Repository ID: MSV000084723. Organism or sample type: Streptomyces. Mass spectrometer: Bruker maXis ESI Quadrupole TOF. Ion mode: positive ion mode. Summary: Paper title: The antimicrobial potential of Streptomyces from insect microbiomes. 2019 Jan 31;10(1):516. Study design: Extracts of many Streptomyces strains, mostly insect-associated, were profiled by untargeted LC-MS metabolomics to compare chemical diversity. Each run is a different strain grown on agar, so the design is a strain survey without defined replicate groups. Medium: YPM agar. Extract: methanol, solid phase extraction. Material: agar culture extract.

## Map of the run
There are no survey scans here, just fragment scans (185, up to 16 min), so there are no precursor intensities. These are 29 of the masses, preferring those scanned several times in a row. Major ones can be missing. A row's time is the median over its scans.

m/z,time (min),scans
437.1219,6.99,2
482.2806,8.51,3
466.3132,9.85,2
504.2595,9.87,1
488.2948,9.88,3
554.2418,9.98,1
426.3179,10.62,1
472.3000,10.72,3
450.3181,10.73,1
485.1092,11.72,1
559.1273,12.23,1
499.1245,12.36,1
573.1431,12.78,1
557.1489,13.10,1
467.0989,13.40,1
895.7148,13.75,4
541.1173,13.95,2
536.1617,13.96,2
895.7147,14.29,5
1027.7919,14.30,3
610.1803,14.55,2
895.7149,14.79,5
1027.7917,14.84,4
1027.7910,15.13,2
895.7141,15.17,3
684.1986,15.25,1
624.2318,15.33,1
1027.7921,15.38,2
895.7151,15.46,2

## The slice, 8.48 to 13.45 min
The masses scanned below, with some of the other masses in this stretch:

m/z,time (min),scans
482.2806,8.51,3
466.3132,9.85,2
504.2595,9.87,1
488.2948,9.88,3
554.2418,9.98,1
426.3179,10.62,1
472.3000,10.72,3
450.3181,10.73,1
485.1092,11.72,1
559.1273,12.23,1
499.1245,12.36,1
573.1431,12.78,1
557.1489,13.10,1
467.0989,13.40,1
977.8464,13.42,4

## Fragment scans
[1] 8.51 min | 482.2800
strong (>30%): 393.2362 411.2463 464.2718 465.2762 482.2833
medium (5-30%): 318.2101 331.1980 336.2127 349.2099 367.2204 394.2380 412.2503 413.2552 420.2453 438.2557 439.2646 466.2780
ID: Ion C22H41N3NaO7+, likely [M+Na]+ of C22H41N3O7; structure open. (p = 0.84).
Peak assignments:
- 482.2833 C22H41N3NaO7+ precursor
- 464.2718 C22H39N3NaO6+ (loss of H2O)
- 438.2557 C20H37N3NaO6+ (loss of C2H4O)
- 420.2453 C20H35N3NaO5+ (loss of C2H6O2)
- 331.1980 C17H28N2NaO3+
- 318.2101 C19H28NO3+

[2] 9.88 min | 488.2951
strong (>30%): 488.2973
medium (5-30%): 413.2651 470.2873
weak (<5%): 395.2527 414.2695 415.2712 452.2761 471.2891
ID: Likely glycocholic acid, CC(CCC(=O)NCC(=O)O)C1CCC2C3C(O)CC4CC(O)CCC4(C)C3CC(O)C12C or a close isomer (C26H43NO6, [M+Na]+). (p = 0.81). Class: Steroids and steroid derivatives.
Chance of each structure for C26H43NO6 [M+Na]+:
- glycocholic acid, CC(CCC(=O)NCC(=O)O)C1CCC2C3C(O)CC4CC(O)CCC4(C)C3CC(O)C12C 39%
- CC(CCC(=O)NCC(=O)O)C1CCC2C3CC(O)C4CC(O)CCC4(C)C3CC(O)C12C 11%
- CC(CCC(=O)NCC(=O)O)C1CCC2C3(O)CCC4CC(O)CCC4(C)C3CC(O)C12C 5%
- other 45%
Peak assignments:
- 488.2973 C26H43NNaO6+ precursor
- 470.2873 C26H41NNaO5+ (loss of H2O)
- 413.2651 C24H38NaO4+ (loss of C2H5NO2)
- 395.2527 C24H36NaO3+ (loss of C2H7NO3)

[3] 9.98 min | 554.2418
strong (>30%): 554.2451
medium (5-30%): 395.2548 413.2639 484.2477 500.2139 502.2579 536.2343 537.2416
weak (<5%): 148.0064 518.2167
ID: Mass differences fit H2O to 536.2343, 3 H2O to 500.2139. No formula scored well. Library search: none.

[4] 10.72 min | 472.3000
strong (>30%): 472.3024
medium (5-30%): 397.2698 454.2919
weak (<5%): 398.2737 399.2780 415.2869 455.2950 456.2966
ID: Tentatively glycodeoxycholic acid, CC(CCC(=O)NCC(=O)O)C1CCC2C3CCC4CC(O)CCC4(C)C3CC(O)C12C (C26H43NO5, [M+Na]+). (p = 0.68).
Chance of each structure for C26H43NO5 [M+Na]+:
- glycodeoxycholic acid, CC(CCC(=O)NCC(=O)O)C1CCC2C3CCC4CC(O)CCC4(C)C3CC(O)C12C 68%
- Glycoursodeoxycholic acid, CC(CCC(=O)NCC(=O)O)C1CCC2C3C(O)CC4CC(O)CCC4(C)C3CCC12C 4%
- Glycohyodeoxycholic acid, CC(CCC(=O)NCC(=O)O)C1CCC2C3CC(O)C4CC(O)CCC4(C)C3CCC12C 4%
- other 24%
Peak assignments:
- 472.3024 C26H43NNaO5+ precursor
- 454.2919 C26H41NNaO4+ (loss of H2O)
- 397.2698 C24H38NaO3+ (loss of C2H5NO2)

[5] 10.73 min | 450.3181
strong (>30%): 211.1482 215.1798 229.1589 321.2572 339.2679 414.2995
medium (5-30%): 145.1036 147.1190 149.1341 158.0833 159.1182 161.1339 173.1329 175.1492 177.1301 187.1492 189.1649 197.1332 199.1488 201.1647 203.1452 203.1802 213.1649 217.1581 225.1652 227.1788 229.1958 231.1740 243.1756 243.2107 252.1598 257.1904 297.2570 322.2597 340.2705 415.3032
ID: Comes out with scan 4, and together they fit one molecule, C26H43NO5, as [M+Na]+ there and [M+H]+ here. Going by this scan only: Likely Glycoursodeoxycholic acid, CC(CCC(=O)NCC(=O)O)C1CCC2C3C(O)CC4CC(O)CCC4(C)C3CCC12C (C26H43NO5, [M+H]+). (p = 0.80). Class: Steroids and steroid derivatives.
Chance of each structure for C26H43NO5 [M+H]+:
- Glycoursodeoxycholic acid, CC(CCC(=O)NCC(=O)O)C1CCC2C3C(O)CC4CC(O)CCC4(C)C3CCC12C 80%
- glycodeoxycholic acid, CC(CCC(=O)NCC(=O)O)C1CCC2C3CCC4CC(O)CCC4(C)C3CC(O)C12C 3%
- other 17%
Peak assignments:
- 414.2995 C26H40NO3+ (loss of 2 H2O)
- 339.2679 C24H35O+
- 321.2572 C24H33+
- 297.2570 C22H33+
- 257.1904 C18H25O+
- 252.1598 C14H22NO3+
- 243.2107 C18H27+
- 243.1756 C17H23O+
- 231.1740 C16H23O+
- 229.1958 C17H25+
- 229.1589 C16H21O+
- 227.1788 C17H23+
- 225.1652 C17H21+
- 217.1581 C15H21O+
- 215.1798 C16H23+
- 213.1649 C16H21+
- 211.1482 C16H19+
- 203.1802 C15H23+
- 203.1452 C14H19O+
- 201.1647 C15H21+
- 199.1488 C15H19+
- 197.1332 C15H17+
- 189.1649 C14H21+
- 187.1492 C14H19+
- 175.1492 C13H19+
- 173.1329 C13H17+
- 161.1339 C12H17+
- 159.1182 C12H15+
- 158.0833 C7H12NO3+
- 149.1341 C11H17+
- 147.1190 C11H15+

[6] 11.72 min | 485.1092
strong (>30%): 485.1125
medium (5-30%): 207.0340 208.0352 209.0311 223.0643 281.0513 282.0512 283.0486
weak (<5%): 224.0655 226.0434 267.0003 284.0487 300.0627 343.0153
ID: Reads as siloxane background ion. (p = 0.95)

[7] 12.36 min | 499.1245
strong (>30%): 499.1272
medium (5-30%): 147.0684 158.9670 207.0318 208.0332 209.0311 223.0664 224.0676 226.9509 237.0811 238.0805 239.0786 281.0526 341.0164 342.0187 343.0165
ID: Reads as metal adduct ion. (p = 0.62)

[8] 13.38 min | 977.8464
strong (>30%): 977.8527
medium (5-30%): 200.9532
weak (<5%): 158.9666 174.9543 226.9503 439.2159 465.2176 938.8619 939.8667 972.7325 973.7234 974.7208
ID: Reads as siloxane background ion. A better scan would help confirm this. (p = 0.92)

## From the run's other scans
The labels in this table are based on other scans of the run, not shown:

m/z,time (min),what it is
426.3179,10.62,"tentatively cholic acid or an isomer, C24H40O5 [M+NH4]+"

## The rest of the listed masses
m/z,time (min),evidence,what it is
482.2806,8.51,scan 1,probably C22H41N3O7 [M+Na]+
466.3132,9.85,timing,probably [M+H]+ of the molecule that gives 488.2948 (likely glycocholic acid or an isomer)
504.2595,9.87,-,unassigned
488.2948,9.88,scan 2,"likely glycocholic acid or an isomer, C26H43NO6 [M+Na]+"
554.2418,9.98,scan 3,unassigned
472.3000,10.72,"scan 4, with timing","tentatively glycodeoxycholic acid, C26H43NO5 [M+Na]+, though it may just be [M+Na]+ of the molecule that gives 450.3181 (likely Glycoursodeoxycholic acid)"
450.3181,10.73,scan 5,"likely Glycoursodeoxycholic acid, C26H43NO5 [M+H]+"
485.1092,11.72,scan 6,probably a siloxane background ion
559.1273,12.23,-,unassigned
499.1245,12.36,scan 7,probably a metal adduct ion
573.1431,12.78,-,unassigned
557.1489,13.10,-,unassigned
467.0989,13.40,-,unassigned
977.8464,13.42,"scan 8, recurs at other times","probably a siloxane background ion (perhaps background, or a peak's tail)"

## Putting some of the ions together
- At 9.88 min, 2 masses probably come from one molecule, likely glycocholic acid or an isomer (C26H43NO6): 488.2948 [M+Na]+ and 466.3132 [M+H]+.